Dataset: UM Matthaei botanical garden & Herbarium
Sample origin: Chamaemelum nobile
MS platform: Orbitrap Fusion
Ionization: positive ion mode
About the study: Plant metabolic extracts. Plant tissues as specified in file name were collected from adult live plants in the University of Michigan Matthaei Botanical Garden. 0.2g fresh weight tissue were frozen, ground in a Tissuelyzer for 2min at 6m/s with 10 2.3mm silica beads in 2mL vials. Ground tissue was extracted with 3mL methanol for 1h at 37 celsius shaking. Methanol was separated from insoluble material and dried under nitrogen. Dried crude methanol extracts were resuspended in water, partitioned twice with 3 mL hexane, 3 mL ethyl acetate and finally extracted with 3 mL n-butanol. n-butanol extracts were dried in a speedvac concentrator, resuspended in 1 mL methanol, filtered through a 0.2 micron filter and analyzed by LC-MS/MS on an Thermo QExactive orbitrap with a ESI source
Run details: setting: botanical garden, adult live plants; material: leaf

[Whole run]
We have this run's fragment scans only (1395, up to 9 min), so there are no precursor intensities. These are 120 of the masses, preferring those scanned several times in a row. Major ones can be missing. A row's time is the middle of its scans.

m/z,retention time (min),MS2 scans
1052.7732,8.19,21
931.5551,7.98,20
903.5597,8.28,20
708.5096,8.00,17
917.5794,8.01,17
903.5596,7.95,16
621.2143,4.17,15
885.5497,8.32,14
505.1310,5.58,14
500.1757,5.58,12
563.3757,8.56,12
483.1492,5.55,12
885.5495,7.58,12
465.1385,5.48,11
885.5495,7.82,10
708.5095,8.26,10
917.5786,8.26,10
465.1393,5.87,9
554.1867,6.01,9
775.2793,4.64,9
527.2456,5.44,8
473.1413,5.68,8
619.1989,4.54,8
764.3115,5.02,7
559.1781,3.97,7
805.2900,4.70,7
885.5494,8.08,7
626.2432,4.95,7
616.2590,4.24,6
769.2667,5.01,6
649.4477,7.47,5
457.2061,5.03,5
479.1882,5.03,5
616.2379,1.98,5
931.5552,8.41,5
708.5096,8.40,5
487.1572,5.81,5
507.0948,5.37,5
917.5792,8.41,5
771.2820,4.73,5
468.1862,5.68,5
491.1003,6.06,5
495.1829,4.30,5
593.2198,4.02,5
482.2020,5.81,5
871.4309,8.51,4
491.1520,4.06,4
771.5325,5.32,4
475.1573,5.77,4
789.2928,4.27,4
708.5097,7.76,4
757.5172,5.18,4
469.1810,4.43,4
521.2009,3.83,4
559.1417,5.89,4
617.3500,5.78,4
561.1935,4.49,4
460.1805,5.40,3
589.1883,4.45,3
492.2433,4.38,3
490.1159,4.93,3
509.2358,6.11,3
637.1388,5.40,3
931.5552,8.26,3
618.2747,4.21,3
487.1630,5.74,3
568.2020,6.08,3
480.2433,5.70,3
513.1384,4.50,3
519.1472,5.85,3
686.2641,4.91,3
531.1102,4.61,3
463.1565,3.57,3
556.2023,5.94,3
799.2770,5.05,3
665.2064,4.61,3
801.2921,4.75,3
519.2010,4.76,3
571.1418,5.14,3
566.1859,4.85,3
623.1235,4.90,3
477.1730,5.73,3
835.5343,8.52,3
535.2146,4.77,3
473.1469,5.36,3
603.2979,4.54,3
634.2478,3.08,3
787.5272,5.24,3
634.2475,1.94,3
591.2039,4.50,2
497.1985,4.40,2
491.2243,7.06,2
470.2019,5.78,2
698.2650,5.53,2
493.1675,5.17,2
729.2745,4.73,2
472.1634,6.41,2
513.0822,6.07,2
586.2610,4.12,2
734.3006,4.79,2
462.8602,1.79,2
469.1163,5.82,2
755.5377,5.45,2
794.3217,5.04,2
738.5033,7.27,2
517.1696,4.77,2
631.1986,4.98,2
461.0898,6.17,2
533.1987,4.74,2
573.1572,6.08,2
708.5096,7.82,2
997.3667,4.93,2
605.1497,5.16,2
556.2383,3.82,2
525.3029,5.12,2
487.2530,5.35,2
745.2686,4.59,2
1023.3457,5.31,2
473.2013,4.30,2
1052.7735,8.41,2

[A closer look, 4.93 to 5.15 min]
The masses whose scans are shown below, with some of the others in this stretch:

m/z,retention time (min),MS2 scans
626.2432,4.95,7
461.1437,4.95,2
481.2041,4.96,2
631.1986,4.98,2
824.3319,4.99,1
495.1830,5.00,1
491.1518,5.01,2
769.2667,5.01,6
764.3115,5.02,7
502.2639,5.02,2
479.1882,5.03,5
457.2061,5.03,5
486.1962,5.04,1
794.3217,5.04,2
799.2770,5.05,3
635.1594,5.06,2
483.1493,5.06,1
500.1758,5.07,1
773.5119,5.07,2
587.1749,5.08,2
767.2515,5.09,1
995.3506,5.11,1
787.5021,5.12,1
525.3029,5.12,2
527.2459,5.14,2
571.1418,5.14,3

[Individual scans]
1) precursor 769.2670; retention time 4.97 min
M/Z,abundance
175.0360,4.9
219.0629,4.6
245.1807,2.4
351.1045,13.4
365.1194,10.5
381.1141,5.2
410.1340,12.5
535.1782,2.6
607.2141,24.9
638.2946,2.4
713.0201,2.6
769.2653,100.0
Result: Likely formula C37H46O16 ([M+Na]+, ion C37H46NaO16+). Confidence 0.98.
Ranked candidates for C37H46O16 [M+Na]+:
COc1cc(C2OCC3C(c4cc(OC)c(OC(CO)C(O)c5ccc(OC6OC(CO)C(O)C(O)C6O)c(OC)c5)c(OC)c4)OCC23)ccc1O (in silico) (0.14)
COc1cc(C2OC(c3cc(OC)c(OC(CO)C(O)c4ccc(OC5OC(CO)C(O)C(O)C5O)c(OC)c4)c(OC)c3)C3COCC23)ccc1O (0.04)
not listed (0.82)
Peak formulas, by exact mass:
175.0360 C8H8NaO3+
219.0629 C10H12NaO4+
351.1045 C15H20NaO8+
410.1340 C21H23NaO7+•
535.1782 C24H32NaO12+
607.2141 C31H36NaO11+
769.2653 precursor

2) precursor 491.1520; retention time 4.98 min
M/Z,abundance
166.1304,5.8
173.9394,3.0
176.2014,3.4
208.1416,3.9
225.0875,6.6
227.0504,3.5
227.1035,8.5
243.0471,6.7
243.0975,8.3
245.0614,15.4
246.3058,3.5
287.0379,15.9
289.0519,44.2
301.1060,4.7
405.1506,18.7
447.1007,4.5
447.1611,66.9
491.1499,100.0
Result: Likely formula C22H28O11 ([M+Na]+, ion C22H28NaO11+). Confidence 0.96.
Peak formulas, by exact mass:
227.1035 C13H16NaO2+
243.0471 C8H12NaO7+
287.0379 C9H12NaO9+
289.0519 C9H14NaO9+
405.1506 C19H26NaO8+ (C3H2O3 lost)
447.1611 C21H28NaO9+ (CO2 lost)
491.1499 precursor

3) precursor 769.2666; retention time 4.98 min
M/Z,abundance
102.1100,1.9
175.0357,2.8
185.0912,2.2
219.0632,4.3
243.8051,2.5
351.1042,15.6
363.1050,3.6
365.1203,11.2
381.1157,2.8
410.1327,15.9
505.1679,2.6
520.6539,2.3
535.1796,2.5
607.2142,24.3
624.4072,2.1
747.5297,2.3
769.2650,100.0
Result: Likely formula C37H46O16 ([M+Na]+, ion C37H46NaO16+). Confidence 0.97.
Ranked candidates for C37H46O16 [M+Na]+:
COc1cc(C2OCC3C(c4cc(OC)c(OC(CO)C(O)c5ccc(OC6OC(CO)C(O)C(O)C6O)c(OC)c5)c(OC)c4)OCC23)ccc1O (in silico) (0.14)
COc1cc(C2OC(c3cc(OC)c(OC(CO)C(O)c4ccc(OC5OC(CO)C(O)C(O)C5O)c(OC)c4)c(OC)c3)C3COCC23)ccc1O (0.04)
not listed (0.82)
Peak formulas, by exact mass:
219.0632 C10H12NaO4+
351.1042 C15H20NaO8+
363.1050 C16H20NaO8+
365.1203 C16H22NaO8+
381.1157 C16H22NaO9+
505.1679 C23H30NaO11+
607.2142 C31H36NaO11+
769.2650 precursor

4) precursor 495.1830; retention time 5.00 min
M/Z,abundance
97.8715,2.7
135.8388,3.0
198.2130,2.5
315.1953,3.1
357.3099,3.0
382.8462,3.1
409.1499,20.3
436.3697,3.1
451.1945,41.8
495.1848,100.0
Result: Best ion formula, uncertain: C22H32NaO11+. Confidence 0.54.
Peak formulas, by exact mass:
315.1953 C20H27O3+
409.1499 C20H25O9+
451.1945 C21H32NaO9+ (CO2 lost)
495.1848 precursor

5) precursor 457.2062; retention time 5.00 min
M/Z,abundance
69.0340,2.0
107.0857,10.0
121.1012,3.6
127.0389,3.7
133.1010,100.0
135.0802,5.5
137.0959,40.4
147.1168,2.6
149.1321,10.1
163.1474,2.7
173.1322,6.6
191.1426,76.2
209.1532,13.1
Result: The ion is C22H33O10+. Confidence 1.00. Class: Fatty Acyls.
Peak formulas, by exact mass:
107.0857 C8H11+
133.1010 C10H13+
135.0802 C9H11O+
137.0959 C9H13O+
149.1321 C11H17+
173.1322 C13H17+
191.1426 C13H19O+
209.1532 C13H21O2+

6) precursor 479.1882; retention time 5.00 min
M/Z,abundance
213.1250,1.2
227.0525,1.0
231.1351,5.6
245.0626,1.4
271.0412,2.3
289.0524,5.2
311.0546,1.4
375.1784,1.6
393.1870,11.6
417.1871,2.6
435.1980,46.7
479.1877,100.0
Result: Likely formula C22H32O10 ([M+Na]+, ion C22H32NaO10+). Confidence 0.97.
Ranked candidates for C22H32O10 [M+Na]+:
CC1=CC(=O)CC(C)(C)C1C=CC(C)OC1OC(COC(=O)CC(=O)O)C(O)C(O)C1O (in silico) (0.16)
not listed (0.84)
Peak formulas, by exact mass:
231.1351 C13H20NaO2+
289.0524 C9H14NaO9+
393.1870 C19H30NaO7+ (C3H2O3 lost)
417.1871 C21H30NaO7+ (CH2O3 lost)
435.1980 C21H32NaO8+ (CO2 lost)
479.1877 precursor

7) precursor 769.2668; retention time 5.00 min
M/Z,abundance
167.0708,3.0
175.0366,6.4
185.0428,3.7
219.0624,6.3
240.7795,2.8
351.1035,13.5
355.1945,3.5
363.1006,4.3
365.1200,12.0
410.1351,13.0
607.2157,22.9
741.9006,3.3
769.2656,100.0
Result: Likely formula C37H46O16 ([M+Na]+, ion C37H46NaO16+). Confidence 0.96.
Ranked candidates for C37H46O16 [M+Na]+:
COc1cc(C2OCC3C(c4cc(OC)c(OC(CO)C(O)c5ccc(OC6OC(CO)C(O)C(O)C6O)c(OC)c5)c(OC)c4)OCC23)ccc1O (in silico) (0.14)
COc1cc(C2OC(c3cc(OC)c(OC(CO)C(O)c4ccc(OC5OC(CO)C(O)C(O)C5O)c(OC)c4)c(OC)c3)C3COCC23)ccc1O (0.04)
not listed (0.82)
Peak formulas, by exact mass:
167.0708 C9H11O3+
175.0366 C8H8NaO3+
185.0428 C6H10NaO5+
219.0624 C10H12NaO4+
365.1200 C16H22NaO8+
607.2157 C31H36NaO11+
769.2656 precursor

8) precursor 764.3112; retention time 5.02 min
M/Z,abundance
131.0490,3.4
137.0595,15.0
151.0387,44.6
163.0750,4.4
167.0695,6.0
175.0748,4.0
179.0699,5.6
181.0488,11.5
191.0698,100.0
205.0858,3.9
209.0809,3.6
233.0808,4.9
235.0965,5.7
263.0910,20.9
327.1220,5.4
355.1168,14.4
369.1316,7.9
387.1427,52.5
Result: Appears at about the same time as scan 1, and together they fit one molecule, C37H46O16, as [M+Na]+ there and [M+NH4]+ here. Tentatively COc1cc(C2OC(c3cc(OC)c(OC(CO)C(O)c4ccc(OC5OC(CO)C(O)C(O)C5O)c(OC)c4)c(OC)c3)C3COCC23)ccc1O or a related isomer (C37H46O16, [M+NH4]+). Confidence 0.52. Class: Lignan glycosides.
Peak formulas, by exact mass:
137.0595 C8H9O2+
151.0387 C8H7O3+
163.0750 C10H11O2+
167.0695 C9H11O3+
179.0699 C10H11O3+
181.0488 C9H9O4+
191.0698 C11H11O3+
233.0808 C13H13O4+
235.0965 C13H15O4+
263.0910 C14H15O5+
327.1220 C19H19O5+
355.1168 C20H19O6+
387.1427 C21H23O7+

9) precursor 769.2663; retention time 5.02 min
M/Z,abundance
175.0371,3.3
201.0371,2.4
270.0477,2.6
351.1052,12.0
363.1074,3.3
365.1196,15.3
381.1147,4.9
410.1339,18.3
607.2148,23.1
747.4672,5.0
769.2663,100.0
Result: Appears at about the same time as scan 8, and together they fit one molecule, C37H46O16, as [M+NH4]+ there and [M+Na]+ here. So this ion is probably C37H46NaO16+.
Ranked candidates for C37H46O16 [M+Na]+:
COc1cc(C2OCC3C(c4cc(OC)c(OC(CO)C(O)c5ccc(OC6OC(CO)C(O)C(O)C6O)c(OC)c5)c(OC)c4)OCC23)ccc1O (in silico) (0.14)
COc1cc(C2OC(c3cc(OC)c(OC(CO)C(O)c4ccc(OC5OC(CO)C(O)C(O)C5O)c(OC)c4)c(OC)c3)C3COCC23)ccc1O (0.04)
not listed (0.82)
Peak formulas, by exact mass:
175.0371 C8H8NaO3+
201.0371 C6H10NaO6+
351.1052 C15H20NaO8+
363.1074 C18H19O8+
365.1196 C16H22NaO8+
381.1147 C16H22NaO9+
410.1339 C21H23NaO7+•
607.2148 C31H36NaO11+
769.2663 precursor

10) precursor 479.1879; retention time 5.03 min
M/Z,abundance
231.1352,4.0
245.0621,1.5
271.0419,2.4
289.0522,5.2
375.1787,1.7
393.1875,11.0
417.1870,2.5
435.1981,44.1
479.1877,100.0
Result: Likely formula C22H32O10 ([M+Na]+, ion C22H32NaO10+). Confidence 0.97.
Ranked candidates for C22H32O10 [M+Na]+:
CC1=CC(=O)CC(C)(C)C1C=CC(C)OC1OC(COC(=O)CC(=O)O)C(O)C(O)C1O (in silico) (0.16)
not listed (0.84)
Peak formulas, by exact mass:
231.1352 C13H20NaO2+
271.0419 C9H12NaO8+
289.0522 C9H14NaO9+
393.1875 C19H30NaO7+ (C3H2O3 lost)
417.1870 C21H30NaO7+ (CH2O3 lost)
435.1981 C21H32NaO8+ (CO2 lost)
479.1877 precursor

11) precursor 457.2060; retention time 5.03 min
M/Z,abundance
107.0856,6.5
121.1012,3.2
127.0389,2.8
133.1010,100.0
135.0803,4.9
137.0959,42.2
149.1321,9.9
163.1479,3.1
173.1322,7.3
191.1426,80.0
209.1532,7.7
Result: Elutes with scan 6, and together they fit one molecule, C22H32O10, as [M+Na]+ there and [M+H]+ here. The ion is then C22H33O10+.
Peak formulas, by exact mass:
107.0856 C8H11+
133.1010 C10H13+
135.0803 C9H11O+
137.0959 C9H13O+
149.1321 C11H17+
173.1322 C13H17+
191.1426 C13H19O+
209.1532 C13H21O2+

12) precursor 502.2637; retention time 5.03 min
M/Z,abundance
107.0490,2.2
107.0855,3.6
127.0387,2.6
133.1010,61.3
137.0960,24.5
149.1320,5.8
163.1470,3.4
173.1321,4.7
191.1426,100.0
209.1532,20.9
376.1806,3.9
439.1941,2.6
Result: Likely formula C24H36O10 ([M+NH4]+, ion C24H40NO10+). Confidence 0.99. Class: Fatty Acyls.
Peak formulas, by exact mass:
133.1010 C10H13+
137.0960 C9H13O+
149.1320 C11H17+
173.1321 C13H17+
191.1426 C13H19O+
209.1532 C13H21O2+

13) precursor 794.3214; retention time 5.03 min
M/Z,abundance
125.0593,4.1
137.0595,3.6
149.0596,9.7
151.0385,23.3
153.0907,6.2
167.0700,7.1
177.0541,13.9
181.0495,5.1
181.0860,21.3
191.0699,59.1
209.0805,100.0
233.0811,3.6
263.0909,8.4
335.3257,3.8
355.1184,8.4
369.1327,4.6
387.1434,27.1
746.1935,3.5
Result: Tentatively COc1cc(C(O)C(CO)Oc2c(OC)cc(C3OC(c4cc(OC)c(O)c(OC)c4)C4COCC34)cc2OC)ccc1OC1OC(CO)C(O)C(O)C1O or a related isomer (C38H48O17, [M+NH4]+). Confidence 0.52. Class: Lignan glycosides.
Peak formulas, by exact mass:
125.0593 C7H9O2+
149.0596 C9H9O2+
151.0385 C8H7O3+
153.0907 C9H13O2+
167.0700 C9H11O3+
177.0541 C10H9O3+
181.0495 C9H9O4+
181.0860 C10H13O3+
191.0699 C11H11O3+
209.0805 C11H13O4+
263.0909 C14H15O5+
355.1184 C20H19O6+
369.1327 C21H21O6+
387.1434 C21H23O7+

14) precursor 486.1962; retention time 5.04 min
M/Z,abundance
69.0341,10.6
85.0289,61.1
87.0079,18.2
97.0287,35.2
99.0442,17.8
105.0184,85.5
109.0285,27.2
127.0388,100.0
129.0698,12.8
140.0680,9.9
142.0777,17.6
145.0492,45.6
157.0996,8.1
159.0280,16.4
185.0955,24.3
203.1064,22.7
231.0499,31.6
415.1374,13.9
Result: Comes out with scan 2, and the two masses fit one molecule, C22H28O11, as [M+Na]+ there and [M+NH4]+ here. So this ion is probably C22H32NO11+.
Peak formulas, by exact mass:
69.0341 C4H5O+
85.0289 C4H5O2+
87.0079 C3H3O3+
97.0287 C5H5O2+
99.0442 C5H7O2+
105.0184 C3H5O4+
109.0285 C6H5O2+
127.0388 C6H7O3+
129.0698 C10H9+
142.0777 C11H10+•
145.0492 C6H9O4+
159.0280 C6H7O5+
185.0955 C13H13O+
203.1064 C13H15O2+
231.0499 C9H11O7+
415.1374 C22H23O8+

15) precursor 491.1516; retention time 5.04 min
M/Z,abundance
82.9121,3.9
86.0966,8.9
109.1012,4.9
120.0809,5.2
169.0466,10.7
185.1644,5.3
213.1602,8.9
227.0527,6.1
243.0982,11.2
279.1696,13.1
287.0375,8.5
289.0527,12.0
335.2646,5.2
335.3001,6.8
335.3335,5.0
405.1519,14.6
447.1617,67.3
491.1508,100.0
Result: Losses from the precursor: CO2 to 447.1617, C3H2O3 to 405.1519. Small ions: 120.0809 C8H10N+, 109.1012 C8H13+, 86.0966 C5H12N+. Ranked ion formulas (unconfirmed): C20H31N2O8S2+ 0.10.

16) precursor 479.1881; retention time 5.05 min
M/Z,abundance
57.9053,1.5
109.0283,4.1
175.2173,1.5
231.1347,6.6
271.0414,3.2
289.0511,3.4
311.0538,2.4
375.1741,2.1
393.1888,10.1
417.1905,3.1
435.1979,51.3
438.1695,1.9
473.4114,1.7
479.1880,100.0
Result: Likely formula C22H32O10 ([M+Na]+, ion C22H32NaO10+). Confidence 0.95.
Ranked candidates for C22H32O10 [M+Na]+:
CC1=CC(=O)CC(C)(C)C1C=CC(C)OC1OC(COC(=O)CC(=O)O)C(O)C(O)C1O (in silico) (0.16)
not listed (0.84)
Peak formulas, by exact mass:
109.0283 C6H5O2+
231.1347 C13H20NaO2+
271.0414 C9H12NaO8+
393.1888 C19H30NaO7+ (C3H2O3 lost)
417.1905 C21H30NaO7+ (CH2O3 lost)
435.1979 C21H32NaO8+ (CO2 lost)
479.1880 precursor

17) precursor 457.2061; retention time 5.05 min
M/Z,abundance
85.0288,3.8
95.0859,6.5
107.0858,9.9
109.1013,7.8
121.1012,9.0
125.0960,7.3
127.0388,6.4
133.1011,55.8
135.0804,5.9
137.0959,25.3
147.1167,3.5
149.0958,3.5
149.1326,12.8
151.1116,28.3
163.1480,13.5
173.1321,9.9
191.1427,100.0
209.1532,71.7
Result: Appears at about the same time as scan 6, and the two masses fit one molecule, C22H32O10, as [M+Na]+ there and [M+H]+ here. So this ion is probably C22H33O10+.
Peak formulas, by exact mass:
95.0859 C7H11+
107.0858 C8H11+
109.1013 C8H13+
121.1012 C9H13+
125.0960 C8H13O+
127.0388 C6H7O3+
133.1011 C10H13+
135.0804 C9H11O+
137.0959 C9H13O+
149.1326 C11H17+
151.1116 C10H15O+
163.1480 C12H19+
173.1321 C13H17+
191.1427 C13H19O+
209.1532 C13H21O2+

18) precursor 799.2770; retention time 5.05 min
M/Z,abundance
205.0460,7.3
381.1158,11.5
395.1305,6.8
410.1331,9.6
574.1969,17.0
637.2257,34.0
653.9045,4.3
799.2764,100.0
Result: Comes out with scan 13, and together they fit one molecule, C38H48O17, as [M+NH4]+ there and [M+Na]+ here. The ion is then C38H48NaO17+.
Ranked candidates for C38H48O17 [M+Na]+:
COc1cc(C2Oc3c(OC)cc(C=CCO)cc3C2CO)cc(OC)c1OC(CO)C(O)c1cc(OC)c(OC2OC(CO)C(O)C(O)C2O)c(OC)c1 (in silico) (0.06)
COc1cc(C2OCC3C(c4cc(OC)c(OC(CO)C(O)c5cc(OC)c(OC6OC(CO)C(O)C(O)C6O)c(OC)c5)c(OC)c4)OCC23)ccc1O (in silico) (0.05)
not listed (0.89)
Peak formulas, by exact mass:
381.1158 C16H22NaO9+
395.1305 C17H24NaO9+
410.1331 C21H23NaO7+•
637.2257 C32H38NaO12+
799.2764 precursor

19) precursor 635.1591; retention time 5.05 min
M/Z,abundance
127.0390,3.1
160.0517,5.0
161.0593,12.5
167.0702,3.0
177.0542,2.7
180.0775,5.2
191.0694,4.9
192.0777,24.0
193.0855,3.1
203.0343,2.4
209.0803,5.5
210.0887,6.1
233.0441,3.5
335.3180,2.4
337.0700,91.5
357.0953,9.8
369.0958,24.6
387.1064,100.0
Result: Ranked ion formulas (unconfirmed): C27H32NaO16+ 0.39.

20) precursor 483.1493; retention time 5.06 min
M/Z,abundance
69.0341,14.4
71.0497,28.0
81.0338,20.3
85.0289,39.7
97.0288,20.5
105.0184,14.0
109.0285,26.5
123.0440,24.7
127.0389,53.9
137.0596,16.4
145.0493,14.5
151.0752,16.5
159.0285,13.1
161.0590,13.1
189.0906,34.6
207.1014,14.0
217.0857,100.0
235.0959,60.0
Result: The ion is C22H27O12+. Confidence 1.00.
Peak formulas, by exact mass:
69.0341 C4H5O+
71.0497 C4H7O+
81.0338 C5H5O+
85.0289 C4H5O2+
97.0288 C5H5O2+
105.0184 C3H5O4+
109.0285 C6H5O2+
123.0440 C7H7O2+
127.0389 C6H7O3+
137.0596 C8H9O2+
145.0493 C6H9O4+
151.0752 C9H11O2+
159.0285 C6H7O5+
161.0590 C10H9O2+
189.0906 C12H13O2+
207.1014 C12H15O3+
217.0857 C13H13O3+
235.0959 C13H15O4+

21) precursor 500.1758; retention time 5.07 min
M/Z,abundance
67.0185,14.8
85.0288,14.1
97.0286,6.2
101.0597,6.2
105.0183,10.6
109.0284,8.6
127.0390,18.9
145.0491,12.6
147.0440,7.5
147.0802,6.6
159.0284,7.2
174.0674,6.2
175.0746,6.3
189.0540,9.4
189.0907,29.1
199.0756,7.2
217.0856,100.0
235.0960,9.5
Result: Likely formula C22H26O12 ([M+NH4]+, ion C22H30NO12+). Confidence 0.95.
Peak formulas, by exact mass:
67.0185 C4H3O+
85.0288 C4H5O2+
97.0286 C5H5O2+
101.0597 C5H9O2+
105.0183 C3H5O4+
109.0284 C6H5O2+
127.0390 C6H7O3+
145.0491 C6H9O4+
147.0440 C9H7O2+
147.0802 C10H11O+
159.0284 C6H7O5+
175.0746 C11H11O2+
189.0540 C11H9O3+
189.0907 C12H13O2+
199.0756 C13H11O2+
217.0856 C13H13O3+
235.0960 C13H15O4+

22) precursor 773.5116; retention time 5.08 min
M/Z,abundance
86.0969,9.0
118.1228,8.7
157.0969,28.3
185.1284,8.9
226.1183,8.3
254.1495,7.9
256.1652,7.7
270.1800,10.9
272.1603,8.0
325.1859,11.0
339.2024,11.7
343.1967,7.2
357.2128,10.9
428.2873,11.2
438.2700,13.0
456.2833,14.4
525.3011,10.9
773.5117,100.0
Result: Tentatively CCC(C)C(NC(=O)C(C)NC(=O)CCCN)C(=O)NC(CO)C(=O)NC(C(=O)NC(CO)C(=O)NC(CC(C)C)C(=O)NC(CO)CC(C)C)C(C)C or a related isomer (C36H68N8O10, [M+H]+). Confidence 0.51. Class: Polypeptides.
Peak formulas, by exact mass:
86.0969 C5H12N+
118.1228 C6H16NO+
157.0969 C7H13N2O2+
185.1284 C9H17N2O2+
226.1183 C10H16N3O3+
254.1495 C12H20N3O3+
256.1652 C12H22N3O3+
270.1800 C11H22N6O2+•
272.1603 C12H22N3O4+
456.2833 C21H38N5O6+
773.5117 precursor

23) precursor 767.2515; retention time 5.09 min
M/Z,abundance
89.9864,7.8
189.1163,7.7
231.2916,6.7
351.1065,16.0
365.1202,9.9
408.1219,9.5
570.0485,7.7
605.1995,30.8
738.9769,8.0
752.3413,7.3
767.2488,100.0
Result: Likely formula C37H44O16 ([M+Na]+, ion C37H44NaO16+). Confidence 0.91. Class: 2-arylbenzofuran flavonoids. A better scan would help confirm this.
Peak formulas, by exact mass:
365.1202 C16H22NaO8+
408.1219 C23H20O7+•
605.1995 C31H34NaO11+
767.2488 precursor

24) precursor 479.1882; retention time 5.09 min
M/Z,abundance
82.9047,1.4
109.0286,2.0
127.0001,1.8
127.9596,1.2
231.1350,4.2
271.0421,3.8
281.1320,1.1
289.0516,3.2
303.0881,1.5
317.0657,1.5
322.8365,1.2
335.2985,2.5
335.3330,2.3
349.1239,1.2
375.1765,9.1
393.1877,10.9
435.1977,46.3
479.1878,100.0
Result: Likely formula C22H32O10 ([M+Na]+, ion C22H32NaO10+). Confidence 0.93.
Ranked candidates for C22H32O10 [M+Na]+:
CC1=CC(=O)CC(C)(C)C1C=CC(C)OC1OC(COC(=O)CC(=O)O)C(O)C(O)C1O (in silico) (0.16)
not listed (0.84)
Peak formulas, by exact mass:
109.0286 C6H5O2+
231.1350 C13H20NaO2+
271.0421 C9H12NaO8+
375.1765 C19H28NaO6+
393.1877 C19H30NaO7+ (C3H2O3 lost)
435.1977 C21H32NaO8+ (CO2 lost)
479.1878 precursor

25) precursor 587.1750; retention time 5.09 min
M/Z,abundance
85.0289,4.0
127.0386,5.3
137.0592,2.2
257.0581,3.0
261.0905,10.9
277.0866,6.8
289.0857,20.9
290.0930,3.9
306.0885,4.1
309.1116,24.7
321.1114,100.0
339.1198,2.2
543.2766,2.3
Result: The ion is C29H31O13+. Confidence 0.98.
Peak formulas, by exact mass:
127.0386 C6H7O3+
261.0905 C18H13O2+
277.0866 C18H13O3+
289.0857 C19H13O3+
309.1116 C19H17O4+
321.1114 C20H17O4+

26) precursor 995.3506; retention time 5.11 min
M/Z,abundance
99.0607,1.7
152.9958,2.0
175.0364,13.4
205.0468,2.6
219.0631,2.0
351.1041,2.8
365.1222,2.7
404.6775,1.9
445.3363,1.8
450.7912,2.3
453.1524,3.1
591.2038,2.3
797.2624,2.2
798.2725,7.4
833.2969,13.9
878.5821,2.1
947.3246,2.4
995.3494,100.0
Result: Likely formula C48H60O21 ([M+Na]+, ion C48H60NaO21+). Confidence 0.91. Class: Lignan glycosides.
Ranked candidates for C48H60O21 [M+Na]+:
COc1cc(C(O)C(CO)Oc2c(OC)cc(C3OCC4C(c5cc(OC)c(OC(CO)C(O)c6ccc(OC7OC(CO)C(O)C(O)C7O)c(OC)c6)c(OC)c5)OCC34)cc2OC)ccc1O (in silico) (0.08)
COc1cc(C(O)C(CO)Oc2c(OC)cc(C3CC4OC(c5cc(OC)c(OC(CO)C(O)c6ccc(OC7OC(CO)C(O)C(O)C7O)c(OC)c6)c(OC)c5)CC4O3)cc2OC)ccc1O (in silico) (0.06)
not listed (0.86)
Peak formulas, by exact mass:
175.0364 C8H8NaO3+
205.0468 C9H10NaO4+
219.0631 C10H12NaO4+
351.1041 C15H20NaO8+
453.1524 C23H26NaO8+
591.2038 C27H36NaO13+
833.2969 C42H50NaO16+
995.3494 precursor

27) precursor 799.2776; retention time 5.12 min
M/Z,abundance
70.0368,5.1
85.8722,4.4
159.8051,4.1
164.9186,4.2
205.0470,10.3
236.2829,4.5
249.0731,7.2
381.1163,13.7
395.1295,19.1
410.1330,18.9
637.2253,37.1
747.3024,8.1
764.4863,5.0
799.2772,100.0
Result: Elutes with scan 13, and the two masses fit one molecule, C38H48O17, as [M+NH4]+ there and [M+Na]+ here. The ion is then C38H48NaO17+.
Ranked candidates for C38H48O17 [M+Na]+:
COc1cc(C2Oc3c(OC)cc(C=CCO)cc3C2CO)cc(OC)c1OC(CO)C(O)c1cc(OC)c(OC2OC(CO)C(O)C(O)C2O)c(OC)c1 (in silico) (0.06)
COc1cc(C2OCC3C(c4cc(OC)c(OC(CO)C(O)c5cc(OC)c(OC6OC(CO)C(O)C(O)C6O)c(OC)c5)c(OC)c4)OCC23)ccc1O (in silico) (0.05)
not listed (0.89)
Peak formulas, by exact mass:
205.0470 C9H10NaO4+
249.0731 C11H14NaO5+
381.1163 C16H22NaO9+
395.1295 C26H19O4+
410.1330 C21H23NaO7+•
637.2253 C32H38NaO12+
799.2772 precursor

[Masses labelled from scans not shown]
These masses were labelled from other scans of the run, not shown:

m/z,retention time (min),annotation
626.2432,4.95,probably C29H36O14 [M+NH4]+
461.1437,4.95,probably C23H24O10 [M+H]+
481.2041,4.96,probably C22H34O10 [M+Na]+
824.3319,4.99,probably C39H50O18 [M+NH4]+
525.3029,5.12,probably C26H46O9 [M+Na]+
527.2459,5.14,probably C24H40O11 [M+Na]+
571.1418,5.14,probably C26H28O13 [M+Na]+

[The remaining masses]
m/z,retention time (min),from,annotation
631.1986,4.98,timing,probably [M+Na]+ of the molecule that gives 626.2432 (C29H36O14)
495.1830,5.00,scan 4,tentatively C22H32NaO11+
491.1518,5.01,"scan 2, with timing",probably [M+Na]+ of the molecule that gives 486.1962 (C22H28O11)
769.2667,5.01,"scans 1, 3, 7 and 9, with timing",probably [M+Na]+ of the molecule that gives 764.3115 (C37H46O16)
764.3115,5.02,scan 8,"tentatively COc1cc(C2OC(c3cc(OC)c(OC(CO)C(O)c4ccc(OC5OC(CO)C(O)C(O)C5O)c(OC)c4)c(OC)c3)C3COCC23)ccc1O or an isomer, C37H46O16 [M+NH4]+"
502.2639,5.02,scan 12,probably C24H36O10 [M+NH4]+
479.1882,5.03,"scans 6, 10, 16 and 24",probably C22H32O10 [M+Na]+
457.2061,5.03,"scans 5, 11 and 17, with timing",probably [M+H]+ of the molecule that gives 479.1882 (C22H32O10)
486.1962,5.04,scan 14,probably C22H28O11 [M+NH4]+
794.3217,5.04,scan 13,"tentatively COc1cc(C(O)C(CO)Oc2c(OC)cc(C3OC(c4cc(OC)c(O)c(OC)c4)C4COCC34)cc2OC)ccc1OC1OC(CO)C(O)C(O)C1O or an isomer, C38H48O17 [M+NH4]+"
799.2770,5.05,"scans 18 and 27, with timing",probably [M+Na]+ of the molecule that gives 794.3217 (C38H48O17)
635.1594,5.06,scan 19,unknown
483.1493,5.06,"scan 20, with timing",probably [M+H]+ of the molecule that gives 500.1758 (C22H26O12)
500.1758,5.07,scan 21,probably C22H26O12 [M+NH4]+
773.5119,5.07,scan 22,"tentatively CCC(C)C(NC(=O)C(C)NC(=O)CCCN)C(=O)NC(CO)C(=O)NC(C(=O)NC(CO)C(=O)NC(CC(C)C)C(=O)NC(CO)CC(C)C)C(C)C or an isomer, C36H68N8O10 [M+H]+"
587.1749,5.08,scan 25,C29H31O13+
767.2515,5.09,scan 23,probably C37H44O16 [M+Na]+
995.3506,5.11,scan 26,probably C48H60O21 [M+Na]+
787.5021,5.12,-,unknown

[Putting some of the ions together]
- At 4.95 min, 2 masses probably come from one molecule, C29H36O14: 626.2432 [M+NH4]+ and 631.1986 [M+Na]+.
- At 5.02 min, 2 masses probably come from one molecule, tentatively COc1cc(C2OC(c3cc(OC)c(OC(CO)C(O)c4ccc(OC5OC(CO)C(O)C(O)C5O)c(OC)c4)c(OC)c3)C3COCC23)ccc1O or an isomer (C37H46O16): 764.3115 [M+NH4]+ and 769.2667 [M+Na]+.
- At 5.03 min, 2 masses probably come from one molecule, C22H32O10: 479.1882 [M+Na]+ and 457.2061 [M+H]+.
- At 5.04 min, 2 masses probably come from one molecule, C22H28O11: 486.1962 [M+NH4]+ and 491.1518 [M+Na]+.
- At 5.04 min, 2 masses probably come from one molecule, tentatively COc1cc(C(O)C(CO)Oc2c(OC)cc(C3OC(c4cc(OC)c(O)c(OC)c4)C4COCC34)cc2OC)ccc1OC1OC(CO)C(O)C(O)C1O or an isomer (C38H48O17): 794.3217 [M+NH4]+ and 799.2770 [M+Na]+.
- At 5.07 min, 2 masses probably come from one molecule, C22H26O12: 500.1758 [M+NH4]+ and 483.1493 [M+H]+.